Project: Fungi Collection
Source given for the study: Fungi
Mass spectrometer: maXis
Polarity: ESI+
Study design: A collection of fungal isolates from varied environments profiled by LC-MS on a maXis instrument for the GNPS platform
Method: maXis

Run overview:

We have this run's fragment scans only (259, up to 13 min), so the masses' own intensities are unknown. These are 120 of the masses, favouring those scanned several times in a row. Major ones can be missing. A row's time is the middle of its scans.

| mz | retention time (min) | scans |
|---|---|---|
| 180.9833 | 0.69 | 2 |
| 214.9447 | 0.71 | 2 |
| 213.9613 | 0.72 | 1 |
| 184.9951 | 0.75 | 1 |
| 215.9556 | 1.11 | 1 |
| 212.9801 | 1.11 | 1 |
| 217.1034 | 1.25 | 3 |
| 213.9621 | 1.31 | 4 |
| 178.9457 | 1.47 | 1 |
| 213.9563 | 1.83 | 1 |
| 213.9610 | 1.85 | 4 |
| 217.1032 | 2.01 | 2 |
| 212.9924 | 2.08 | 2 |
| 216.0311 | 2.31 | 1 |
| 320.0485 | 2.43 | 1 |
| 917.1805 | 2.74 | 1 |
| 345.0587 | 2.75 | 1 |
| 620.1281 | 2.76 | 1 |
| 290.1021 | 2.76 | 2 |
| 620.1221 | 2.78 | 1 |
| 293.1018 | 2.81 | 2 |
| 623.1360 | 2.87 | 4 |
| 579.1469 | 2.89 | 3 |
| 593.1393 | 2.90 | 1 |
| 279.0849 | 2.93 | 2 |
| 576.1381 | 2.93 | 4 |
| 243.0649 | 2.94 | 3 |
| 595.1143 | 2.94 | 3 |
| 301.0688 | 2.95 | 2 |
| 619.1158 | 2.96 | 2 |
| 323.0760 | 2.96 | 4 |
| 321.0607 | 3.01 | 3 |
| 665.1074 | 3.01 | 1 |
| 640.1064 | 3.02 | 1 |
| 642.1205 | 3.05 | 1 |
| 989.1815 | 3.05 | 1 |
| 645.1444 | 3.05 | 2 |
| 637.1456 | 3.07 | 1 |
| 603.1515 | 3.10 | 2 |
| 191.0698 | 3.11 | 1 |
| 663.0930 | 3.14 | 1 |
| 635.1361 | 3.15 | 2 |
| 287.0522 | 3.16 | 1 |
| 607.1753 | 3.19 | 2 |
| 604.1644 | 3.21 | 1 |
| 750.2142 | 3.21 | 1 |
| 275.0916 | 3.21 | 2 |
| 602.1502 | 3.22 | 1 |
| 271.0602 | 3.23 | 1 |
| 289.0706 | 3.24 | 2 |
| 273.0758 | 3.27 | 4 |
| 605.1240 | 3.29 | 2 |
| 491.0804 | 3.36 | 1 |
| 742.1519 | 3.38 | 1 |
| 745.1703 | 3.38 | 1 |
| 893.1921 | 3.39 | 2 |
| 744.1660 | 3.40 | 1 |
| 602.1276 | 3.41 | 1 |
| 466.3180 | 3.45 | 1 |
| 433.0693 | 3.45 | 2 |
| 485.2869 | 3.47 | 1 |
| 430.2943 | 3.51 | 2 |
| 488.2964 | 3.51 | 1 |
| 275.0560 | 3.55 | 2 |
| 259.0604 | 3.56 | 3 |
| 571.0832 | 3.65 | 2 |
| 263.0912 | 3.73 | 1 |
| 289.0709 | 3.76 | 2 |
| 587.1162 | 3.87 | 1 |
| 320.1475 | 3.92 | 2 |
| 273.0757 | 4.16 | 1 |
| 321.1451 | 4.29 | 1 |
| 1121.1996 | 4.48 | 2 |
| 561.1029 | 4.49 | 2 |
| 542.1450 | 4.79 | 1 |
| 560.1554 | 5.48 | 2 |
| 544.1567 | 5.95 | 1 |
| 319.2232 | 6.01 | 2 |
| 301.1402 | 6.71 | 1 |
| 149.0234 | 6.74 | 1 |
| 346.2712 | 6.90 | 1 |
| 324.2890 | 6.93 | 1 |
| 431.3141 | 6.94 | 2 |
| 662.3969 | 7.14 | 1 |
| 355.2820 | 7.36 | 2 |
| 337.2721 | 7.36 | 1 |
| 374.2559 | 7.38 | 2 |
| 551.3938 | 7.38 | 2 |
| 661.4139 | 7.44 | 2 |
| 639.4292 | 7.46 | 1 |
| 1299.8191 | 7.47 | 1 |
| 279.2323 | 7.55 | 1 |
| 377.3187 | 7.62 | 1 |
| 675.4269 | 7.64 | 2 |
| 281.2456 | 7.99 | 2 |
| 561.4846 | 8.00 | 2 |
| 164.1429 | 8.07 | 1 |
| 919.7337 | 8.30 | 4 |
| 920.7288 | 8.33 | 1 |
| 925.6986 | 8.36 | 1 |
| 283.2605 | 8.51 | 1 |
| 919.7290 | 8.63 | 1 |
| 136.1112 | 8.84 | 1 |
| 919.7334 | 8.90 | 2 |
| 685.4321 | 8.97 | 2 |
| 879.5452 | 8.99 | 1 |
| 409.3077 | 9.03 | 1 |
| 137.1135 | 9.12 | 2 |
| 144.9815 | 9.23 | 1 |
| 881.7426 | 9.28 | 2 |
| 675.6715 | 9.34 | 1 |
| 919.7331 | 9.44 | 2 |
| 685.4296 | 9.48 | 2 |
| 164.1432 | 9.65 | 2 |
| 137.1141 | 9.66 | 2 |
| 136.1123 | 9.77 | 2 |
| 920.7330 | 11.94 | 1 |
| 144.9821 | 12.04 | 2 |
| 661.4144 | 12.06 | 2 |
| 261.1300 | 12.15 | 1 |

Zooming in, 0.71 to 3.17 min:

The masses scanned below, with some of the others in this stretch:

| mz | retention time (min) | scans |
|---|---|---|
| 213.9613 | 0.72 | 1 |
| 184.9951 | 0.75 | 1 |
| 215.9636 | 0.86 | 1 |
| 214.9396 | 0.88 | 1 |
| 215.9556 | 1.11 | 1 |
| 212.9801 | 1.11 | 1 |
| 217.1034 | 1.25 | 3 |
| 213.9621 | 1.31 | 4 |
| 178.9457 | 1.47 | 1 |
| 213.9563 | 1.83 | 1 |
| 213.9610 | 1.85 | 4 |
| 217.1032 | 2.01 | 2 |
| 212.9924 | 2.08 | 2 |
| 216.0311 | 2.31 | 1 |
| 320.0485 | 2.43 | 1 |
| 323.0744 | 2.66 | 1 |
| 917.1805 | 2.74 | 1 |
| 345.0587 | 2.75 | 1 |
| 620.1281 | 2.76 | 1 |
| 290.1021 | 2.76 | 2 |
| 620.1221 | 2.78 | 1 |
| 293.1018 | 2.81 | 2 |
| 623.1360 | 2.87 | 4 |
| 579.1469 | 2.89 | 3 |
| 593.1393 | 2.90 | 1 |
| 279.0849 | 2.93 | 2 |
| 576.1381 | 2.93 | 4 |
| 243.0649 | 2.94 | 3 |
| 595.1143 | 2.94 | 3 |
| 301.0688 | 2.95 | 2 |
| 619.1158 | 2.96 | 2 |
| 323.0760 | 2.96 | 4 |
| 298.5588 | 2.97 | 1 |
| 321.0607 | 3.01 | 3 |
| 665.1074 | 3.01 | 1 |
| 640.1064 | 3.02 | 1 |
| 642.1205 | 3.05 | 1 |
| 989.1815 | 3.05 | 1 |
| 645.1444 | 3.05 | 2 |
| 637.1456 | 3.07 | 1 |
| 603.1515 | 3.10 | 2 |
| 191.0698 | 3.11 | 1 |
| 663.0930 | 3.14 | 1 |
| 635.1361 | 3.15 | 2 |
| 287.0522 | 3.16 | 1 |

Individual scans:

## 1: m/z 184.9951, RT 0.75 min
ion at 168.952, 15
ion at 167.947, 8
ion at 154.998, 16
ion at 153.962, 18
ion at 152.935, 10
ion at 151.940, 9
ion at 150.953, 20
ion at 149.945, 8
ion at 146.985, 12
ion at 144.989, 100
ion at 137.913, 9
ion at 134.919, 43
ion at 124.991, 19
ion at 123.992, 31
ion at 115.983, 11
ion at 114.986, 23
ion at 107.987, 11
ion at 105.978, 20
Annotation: Likely inorganic or metal-containing ion.

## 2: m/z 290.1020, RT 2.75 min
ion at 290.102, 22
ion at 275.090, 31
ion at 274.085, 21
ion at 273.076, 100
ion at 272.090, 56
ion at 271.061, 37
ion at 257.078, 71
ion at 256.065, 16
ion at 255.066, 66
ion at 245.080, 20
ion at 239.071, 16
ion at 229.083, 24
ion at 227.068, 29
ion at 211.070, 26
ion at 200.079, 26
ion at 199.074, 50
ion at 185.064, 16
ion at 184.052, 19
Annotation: Best ion formula, uncertain: C15H16NO5+.
Assigned peaks:
- 199.074 C13H11O2+
- 227.068 C14H11O3+
- 245.080 C14H13O4+
- 255.066 C15H11O4+
- 272.090 C15H14NO4+
- 273.076 C15H13O5+
- 290.102 precursor

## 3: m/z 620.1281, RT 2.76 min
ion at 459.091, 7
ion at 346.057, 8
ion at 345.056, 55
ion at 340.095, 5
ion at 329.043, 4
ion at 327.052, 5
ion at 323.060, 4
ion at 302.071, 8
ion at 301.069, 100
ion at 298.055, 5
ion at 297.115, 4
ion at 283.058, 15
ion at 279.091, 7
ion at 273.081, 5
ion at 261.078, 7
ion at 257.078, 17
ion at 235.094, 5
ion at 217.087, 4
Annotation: Tentative formulas, best first: C27H26NO16+, score 0.18.

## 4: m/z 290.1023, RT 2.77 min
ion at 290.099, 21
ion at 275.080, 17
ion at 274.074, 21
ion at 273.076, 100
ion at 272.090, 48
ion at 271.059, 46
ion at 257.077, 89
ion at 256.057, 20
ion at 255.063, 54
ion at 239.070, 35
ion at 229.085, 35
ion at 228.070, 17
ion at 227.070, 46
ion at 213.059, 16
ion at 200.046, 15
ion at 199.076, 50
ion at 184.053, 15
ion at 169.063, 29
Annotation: Best ion formula, uncertain: C15H16NO5+.
Assigned peaks:
- 169.063 C12H9O+
- 199.076 C13H11O2+
- 227.070 C14H11O3+
- 229.085 C14H13O3+
- 255.063 C15H11O4+
- 256.057 C14H10NO4+
- 272.090 C15H14NO4+
- 273.076 C15H13O5+
- 290.099 precursor

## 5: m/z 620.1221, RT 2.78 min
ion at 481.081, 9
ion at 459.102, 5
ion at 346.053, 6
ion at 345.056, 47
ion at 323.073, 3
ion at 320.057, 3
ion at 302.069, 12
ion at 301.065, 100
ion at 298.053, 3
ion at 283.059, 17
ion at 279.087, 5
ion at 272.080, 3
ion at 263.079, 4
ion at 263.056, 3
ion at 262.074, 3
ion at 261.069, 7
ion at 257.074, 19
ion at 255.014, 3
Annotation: Tentative formulas, best first: C27H26NO16+, score 0.39.

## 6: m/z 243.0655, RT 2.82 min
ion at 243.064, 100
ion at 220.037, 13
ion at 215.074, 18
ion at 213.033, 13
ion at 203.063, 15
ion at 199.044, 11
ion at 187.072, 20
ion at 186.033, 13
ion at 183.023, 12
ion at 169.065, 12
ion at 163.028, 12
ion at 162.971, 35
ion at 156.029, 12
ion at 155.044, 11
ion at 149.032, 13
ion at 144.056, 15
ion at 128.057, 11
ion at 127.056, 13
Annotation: Best ion formula, uncertain: C14H11O4+. Some main peaks are unassigned, so the spectrum may be mixed.

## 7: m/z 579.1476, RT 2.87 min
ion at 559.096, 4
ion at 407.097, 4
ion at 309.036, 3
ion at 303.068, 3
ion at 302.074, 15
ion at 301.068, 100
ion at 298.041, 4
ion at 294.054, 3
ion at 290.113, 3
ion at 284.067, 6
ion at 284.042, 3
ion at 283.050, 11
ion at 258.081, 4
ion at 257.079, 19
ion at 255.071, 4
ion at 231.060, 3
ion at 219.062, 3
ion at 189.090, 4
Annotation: Ion formula C28H28NaO12+; adduct and structure open. A better scan would help confirm this.
Assigned peaks:
- 255.071 C8H15O9+

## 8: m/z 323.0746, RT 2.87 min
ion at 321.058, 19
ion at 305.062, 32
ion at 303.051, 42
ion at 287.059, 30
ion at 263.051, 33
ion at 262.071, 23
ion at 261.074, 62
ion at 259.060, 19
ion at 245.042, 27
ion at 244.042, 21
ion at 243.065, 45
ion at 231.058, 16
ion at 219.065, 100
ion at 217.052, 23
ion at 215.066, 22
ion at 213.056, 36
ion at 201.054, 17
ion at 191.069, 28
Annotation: Likely formula C15H14O8 ([M+H]+, ion C15H15O8+). A better scan would help confirm this.
Assigned peaks:
- 191.069 C11H11O3+
- 201.054 C12H9O3+
- 213.056 C13H9O3+
- 219.065 C12H11O4+
- 243.065 C14H11O4+
- 245.042 C13H9O5+
- 259.060 C14H11O5+
- 261.074 C14H13O5+
- 305.062 C15H13O7+
Chance of each structure for C15H14O8 [M+H]+:
- COc1cc(O)c(C(=O)O)c(C2=CC(=O)OC2(C)CC(=O)O)c1 26%
- COc1cc(O)c2c(c1)C1(CC(=O)O)OC(=O)CC1(C)OC2=O 6%
- COc1cc(O)c2c(c1)C(=CC(=O)O)C(C)(CC(=O)O)OC2=O 5%
- not listed 63%

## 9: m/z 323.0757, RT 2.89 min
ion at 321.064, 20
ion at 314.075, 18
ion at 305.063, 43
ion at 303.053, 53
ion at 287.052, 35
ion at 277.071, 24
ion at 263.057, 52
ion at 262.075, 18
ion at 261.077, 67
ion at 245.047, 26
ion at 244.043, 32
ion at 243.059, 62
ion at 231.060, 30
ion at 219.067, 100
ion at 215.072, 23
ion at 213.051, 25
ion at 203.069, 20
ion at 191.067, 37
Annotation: Ion formula C15H15O8+; adduct and structure open. A better scan would help confirm this.

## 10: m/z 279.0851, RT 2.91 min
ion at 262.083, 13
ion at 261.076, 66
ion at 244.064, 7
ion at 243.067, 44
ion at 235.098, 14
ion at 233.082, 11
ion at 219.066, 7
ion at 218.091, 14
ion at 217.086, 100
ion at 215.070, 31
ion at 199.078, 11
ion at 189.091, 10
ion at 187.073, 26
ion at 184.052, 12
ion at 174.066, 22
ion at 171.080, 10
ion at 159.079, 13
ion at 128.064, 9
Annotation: Likely formula C14H14O6 ([M+H]+, ion C14H15O6+). A better scan would help confirm this.
Assigned peaks:
- 159.079 C11H11O+
- 171.080 C12H11O+
- 189.091 C12H13O2+
- 215.070 C13H11O3+
- 217.086 C13H13O3+
- 219.066 C12H11O4+
- 233.082 C13H13O4+
- 235.098 C13H15O4+
- 243.067 C14H11O4+
- 261.076 C14H13O5+

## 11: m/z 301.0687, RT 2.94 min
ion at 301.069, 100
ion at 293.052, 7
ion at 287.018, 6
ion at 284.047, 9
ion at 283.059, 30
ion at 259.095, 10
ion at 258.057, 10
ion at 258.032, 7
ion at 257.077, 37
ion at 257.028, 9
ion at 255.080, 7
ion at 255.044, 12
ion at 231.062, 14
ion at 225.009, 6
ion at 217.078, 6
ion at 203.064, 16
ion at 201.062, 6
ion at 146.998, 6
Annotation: Elutes with scan 10, and the two masses fit one molecule, C14H14O6, as [M+H]+ there and [M+Na]+ here. Without that clue: Best ion formula, uncertain: C16H13O6+. A better scan would help confirm this.

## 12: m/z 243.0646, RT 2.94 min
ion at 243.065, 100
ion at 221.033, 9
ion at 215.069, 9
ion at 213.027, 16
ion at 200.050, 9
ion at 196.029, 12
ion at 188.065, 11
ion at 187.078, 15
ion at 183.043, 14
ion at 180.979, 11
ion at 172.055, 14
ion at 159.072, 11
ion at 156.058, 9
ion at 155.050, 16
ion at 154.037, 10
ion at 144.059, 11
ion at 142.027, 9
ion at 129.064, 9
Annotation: Best ion formula, uncertain: C14H11O4+.

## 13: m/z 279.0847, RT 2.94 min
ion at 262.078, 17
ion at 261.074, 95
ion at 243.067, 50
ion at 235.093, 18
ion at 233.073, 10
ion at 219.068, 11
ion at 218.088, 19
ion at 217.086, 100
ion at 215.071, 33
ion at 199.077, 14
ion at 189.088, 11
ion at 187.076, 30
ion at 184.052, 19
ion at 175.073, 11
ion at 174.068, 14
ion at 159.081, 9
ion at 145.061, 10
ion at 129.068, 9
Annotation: Likely formula C14H14O6 ([M+H]+, ion C14H15O6+).
Assigned peaks:
- 129.068 C10H9+
- 159.081 C11H11O+
- 175.073 C11H11O2+
- 187.076 C12H11O2+
- 199.077 C13H11O2+
- 215.071 C13H11O3+
- 217.086 C13H13O3+
- 243.067 C14H11O4+
- 261.074 C14H13O5+

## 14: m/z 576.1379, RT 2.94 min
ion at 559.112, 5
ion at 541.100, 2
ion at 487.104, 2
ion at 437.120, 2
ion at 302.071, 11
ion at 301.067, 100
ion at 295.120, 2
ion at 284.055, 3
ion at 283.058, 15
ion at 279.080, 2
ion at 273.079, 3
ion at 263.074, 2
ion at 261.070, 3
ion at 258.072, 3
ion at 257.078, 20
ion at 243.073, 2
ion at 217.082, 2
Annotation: No confident match or formula.

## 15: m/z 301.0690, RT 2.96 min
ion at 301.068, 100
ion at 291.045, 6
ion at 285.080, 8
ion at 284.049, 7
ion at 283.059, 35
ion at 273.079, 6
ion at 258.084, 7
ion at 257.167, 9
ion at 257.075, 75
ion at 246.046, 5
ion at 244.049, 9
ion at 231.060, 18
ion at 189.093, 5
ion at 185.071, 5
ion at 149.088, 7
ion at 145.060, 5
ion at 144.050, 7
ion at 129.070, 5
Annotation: Elutes with scan 10, and together they fit one molecule, C14H14O6, as [M+H]+ there and [M+Na]+ here. The ion is then C14H14NaO6+.

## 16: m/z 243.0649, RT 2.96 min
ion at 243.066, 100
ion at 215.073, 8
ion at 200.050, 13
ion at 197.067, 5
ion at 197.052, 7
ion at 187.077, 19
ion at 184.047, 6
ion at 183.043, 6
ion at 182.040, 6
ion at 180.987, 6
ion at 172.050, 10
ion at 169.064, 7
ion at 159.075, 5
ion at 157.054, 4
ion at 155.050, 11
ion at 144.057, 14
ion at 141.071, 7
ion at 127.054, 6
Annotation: Best ion formula, uncertain: C14H11O4+.

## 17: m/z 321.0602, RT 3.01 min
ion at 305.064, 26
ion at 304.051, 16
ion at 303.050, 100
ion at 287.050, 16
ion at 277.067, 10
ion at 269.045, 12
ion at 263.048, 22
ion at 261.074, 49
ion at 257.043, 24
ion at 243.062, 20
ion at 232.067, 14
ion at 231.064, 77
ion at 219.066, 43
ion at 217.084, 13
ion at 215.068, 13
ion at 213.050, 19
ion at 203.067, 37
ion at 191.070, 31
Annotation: Tentatively alternarian acid, COc1cc(O)c(C(=O)O)c(-c2c(C)cc(C(=O)O)oc2=O)c1 or a related isomer (C15H12O8, [M+H]+).
Assigned peaks:
- 191.070 C11H11O3+
- 215.068 C13H11O3+
- 219.066 C12H11O4+
- 231.064 C13H11O4+
- 257.043 C14H9O5+
- 303.050 C15H11O7+
Chance of each structure for C15H12O8 [M+H]+:
- alternarian acid, COc1cc(O)c(C(=O)O)c(-c2c(C)cc(C(=O)O)oc2=O)c1 32%
- COc1cc(O)cc(-c2c(C)cc(C(=O)O)oc2=O)c1C(=O)O 11%
- Alternatain B, COc1cc(O)c(C(=O)O)c(-c2cc(=O)oc(C(=O)O)c2C)c1 7%
- COc1cc(O)c(C(=O)O)c(-c2c(C)cc(=O)oc2C(=O)O)c1 7%
- not listed 43%

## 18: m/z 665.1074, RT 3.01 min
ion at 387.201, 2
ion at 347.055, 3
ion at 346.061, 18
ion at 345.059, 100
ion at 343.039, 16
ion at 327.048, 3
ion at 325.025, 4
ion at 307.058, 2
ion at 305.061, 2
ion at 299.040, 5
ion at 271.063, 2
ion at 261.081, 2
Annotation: Best ion formula, uncertain: C30H26NaO16+.

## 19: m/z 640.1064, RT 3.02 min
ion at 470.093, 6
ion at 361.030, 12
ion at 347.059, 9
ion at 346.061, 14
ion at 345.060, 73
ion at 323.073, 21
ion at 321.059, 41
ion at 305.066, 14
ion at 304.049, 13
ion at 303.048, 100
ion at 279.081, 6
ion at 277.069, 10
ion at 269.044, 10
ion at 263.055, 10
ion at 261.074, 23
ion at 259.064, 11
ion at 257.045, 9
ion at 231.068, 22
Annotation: Tentative formulas, best first: C33H22NO13+, score 0.16.

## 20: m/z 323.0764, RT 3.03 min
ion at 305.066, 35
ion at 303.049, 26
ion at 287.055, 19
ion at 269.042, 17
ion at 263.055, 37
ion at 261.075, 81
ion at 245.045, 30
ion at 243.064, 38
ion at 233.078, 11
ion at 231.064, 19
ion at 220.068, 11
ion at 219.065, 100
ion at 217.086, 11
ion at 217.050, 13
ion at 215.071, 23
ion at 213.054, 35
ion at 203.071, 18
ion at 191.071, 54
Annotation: Ion formula C15H15O8+; adduct and structure open.
Assigned peaks:
- 191.071 C11H11O3+
- 203.071 C12H11O3+
- 213.054 C13H9O3+
- 215.071 C13H11O3+
- 217.050 C12H9O4+
- 217.086 C13H13O3+
- 219.065 C12H11O4+
- 231.064 C13H11O4+
- 243.064 C14H11O4+
- 245.045 C13H9O5+
- 261.075 C14H13O5+
- 263.055 C13H11O6+
- 269.042 C15H9O5+
- 287.055 C15H11O6+
- 305.066 C15H13O7+

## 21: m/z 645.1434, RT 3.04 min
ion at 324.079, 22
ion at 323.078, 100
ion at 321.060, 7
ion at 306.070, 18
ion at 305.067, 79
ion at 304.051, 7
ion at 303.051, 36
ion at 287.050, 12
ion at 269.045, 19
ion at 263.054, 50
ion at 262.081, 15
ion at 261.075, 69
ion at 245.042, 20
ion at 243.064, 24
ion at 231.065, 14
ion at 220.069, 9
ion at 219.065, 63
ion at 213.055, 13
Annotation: Ion formula C30H29O16+; adduct and structure open.
Assigned peaks:
- 213.055 C13H9O3+
- 219.065 C12H11O4+
- 231.065 C13H11O4+
- 243.064 C14H11O4+
- 245.042 C13H9O5+
- 261.075 C14H13O5+
- 263.054 C13H11O6+
- 269.045 C15H9O5+
- 303.051 C15H11O7+
- 305.067 C15H13O7+
- 321.060 C15H13O8+
- 323.078 C15H15O8+

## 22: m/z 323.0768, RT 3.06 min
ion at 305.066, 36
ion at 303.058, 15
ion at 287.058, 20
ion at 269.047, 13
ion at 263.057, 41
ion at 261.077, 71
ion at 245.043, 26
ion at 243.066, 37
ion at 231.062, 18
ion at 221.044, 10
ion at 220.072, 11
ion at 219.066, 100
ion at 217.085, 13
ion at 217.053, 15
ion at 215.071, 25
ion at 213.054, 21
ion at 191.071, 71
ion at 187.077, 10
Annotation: Likely formula C15H14O8 ([M+H]+, ion C15H15O8+).
Assigned peaks:
- 187.077 C12H11O2+
- 191.071 C11H11O3+
- 213.054 C13H9O3+
- 215.071 C13H11O3+
- 217.085 C13H13O3+
- 219.066 C12H11O4+
- 221.044 C11H9O5+
- 243.066 C14H11O4+
- 245.043 C13H9O5+
- 261.077 C14H13O5+
- 263.057 C13H11O6+
- 269.047 C15H9O5+
- 287.058 C15H11O6+
- 305.066 C15H13O7+
Chance of each structure for C15H14O8 [M+H]+:
- COc1cc(O)c(C(=O)O)c(C2=CC(=O)OC2(C)CC(=O)O)c1 32%
- COc1cc(O)c2c(c1)C1(CC(=O)O)OC(=O)CC1(C)OC2=O 8%
- COc1cc(O)c2c(c1)C(=CC(=O)O)C(C)(CC(=O)O)OC2=O 6%
- not listed 54%

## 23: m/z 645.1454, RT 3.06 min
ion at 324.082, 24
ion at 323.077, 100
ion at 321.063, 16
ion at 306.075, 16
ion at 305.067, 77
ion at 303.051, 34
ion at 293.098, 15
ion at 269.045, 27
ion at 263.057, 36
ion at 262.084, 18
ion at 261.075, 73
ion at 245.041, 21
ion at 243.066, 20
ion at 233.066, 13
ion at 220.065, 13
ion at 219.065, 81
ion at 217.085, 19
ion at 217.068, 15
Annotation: Ion formula C30H29O16+; adduct and structure open.
Assigned peaks:
- 217.068 C9H13O6+
- 217.085 C13H13O3+
- 219.065 C12H11O4+
- 233.066 C9H13O7+
- 243.066 C14H11O4+
- 261.075 C14H13O5+
- 263.057 C13H11O6+
- 269.045 C15H9O5+
- 293.098 C22H13O+
- 303.051 C15H11O7+
- 305.067 C15H13O7+
- 323.077 C15H15O8+

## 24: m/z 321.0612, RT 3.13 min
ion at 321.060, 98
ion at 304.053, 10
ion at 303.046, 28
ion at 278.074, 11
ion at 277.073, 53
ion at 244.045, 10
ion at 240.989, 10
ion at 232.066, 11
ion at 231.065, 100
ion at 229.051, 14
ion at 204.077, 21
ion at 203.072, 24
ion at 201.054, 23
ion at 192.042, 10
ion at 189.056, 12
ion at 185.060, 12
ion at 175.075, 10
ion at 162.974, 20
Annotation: Likely formula C15H12O8 ([M+H]+, ion C15H13O8+).
Assigned peaks:
- 175.075 C11H11O2+
- 185.060 C12H9O2+
- 189.056 C11H9O3+
- 201.054 C12H9O3+
- 229.051 C13H9O4+
- 231.065 C13H11O4+
- 277.073 C14H13O6+
- 321.060 precursor

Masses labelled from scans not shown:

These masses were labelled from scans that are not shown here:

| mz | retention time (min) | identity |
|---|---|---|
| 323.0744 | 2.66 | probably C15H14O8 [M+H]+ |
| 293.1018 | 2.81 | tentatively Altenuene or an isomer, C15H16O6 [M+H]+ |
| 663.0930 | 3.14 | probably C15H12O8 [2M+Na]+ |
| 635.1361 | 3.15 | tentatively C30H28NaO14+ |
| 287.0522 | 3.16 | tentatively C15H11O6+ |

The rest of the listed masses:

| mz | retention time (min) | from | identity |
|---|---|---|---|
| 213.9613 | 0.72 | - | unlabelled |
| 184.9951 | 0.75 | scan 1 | probably an inorganic or metal-containing ion |
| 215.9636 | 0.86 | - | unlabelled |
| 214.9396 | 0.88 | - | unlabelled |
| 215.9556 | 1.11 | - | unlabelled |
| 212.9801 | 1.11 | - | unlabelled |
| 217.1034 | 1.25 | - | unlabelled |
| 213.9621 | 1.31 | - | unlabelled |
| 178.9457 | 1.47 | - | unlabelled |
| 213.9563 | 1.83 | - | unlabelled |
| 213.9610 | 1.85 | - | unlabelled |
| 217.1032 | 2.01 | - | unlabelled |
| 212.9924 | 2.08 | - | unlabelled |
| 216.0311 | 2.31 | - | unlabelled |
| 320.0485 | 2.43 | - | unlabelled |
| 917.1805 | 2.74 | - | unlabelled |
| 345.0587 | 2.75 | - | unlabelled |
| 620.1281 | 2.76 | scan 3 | unlabelled |
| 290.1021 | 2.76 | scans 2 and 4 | tentatively C15H16NO5+ |
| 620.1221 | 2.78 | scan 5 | unlabelled |
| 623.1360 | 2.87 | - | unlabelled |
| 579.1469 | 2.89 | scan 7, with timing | probably [2M+Na]+ of the molecule that gives 279.0849 (C14H14O6) |
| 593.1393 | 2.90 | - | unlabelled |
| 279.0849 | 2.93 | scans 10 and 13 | probably C14H14O6 [M+H]+ |
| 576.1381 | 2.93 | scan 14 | unlabelled |
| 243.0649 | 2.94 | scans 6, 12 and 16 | tentatively C14H11O4+ (the spectrum may be mixed) |
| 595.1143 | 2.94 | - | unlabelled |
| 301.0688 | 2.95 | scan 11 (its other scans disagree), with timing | tentatively C16H13O6+, though it may just be [M+Na]+ of the molecule that gives 279.0849 (C14H14O6) |
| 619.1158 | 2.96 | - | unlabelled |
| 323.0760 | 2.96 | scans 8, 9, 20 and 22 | probably C15H14O8 [M+H]+ |
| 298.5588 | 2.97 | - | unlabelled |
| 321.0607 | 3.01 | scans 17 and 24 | tentatively alternarian acid or an isomer, C15H12O8 [M+H]+ |
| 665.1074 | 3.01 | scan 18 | tentatively C30H26NaO16+ |
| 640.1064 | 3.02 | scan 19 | unlabelled |
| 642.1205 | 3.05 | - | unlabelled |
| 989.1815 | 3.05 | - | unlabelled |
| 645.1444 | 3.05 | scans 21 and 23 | C30H29O16+ |
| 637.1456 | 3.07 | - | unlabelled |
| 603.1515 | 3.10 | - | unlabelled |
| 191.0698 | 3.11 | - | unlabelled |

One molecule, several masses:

- At 2.93 min, 2 masses probably come from one molecule, C14H14O6: 279.0849 [M+H]+ and 579.1469 [2M+Na]+.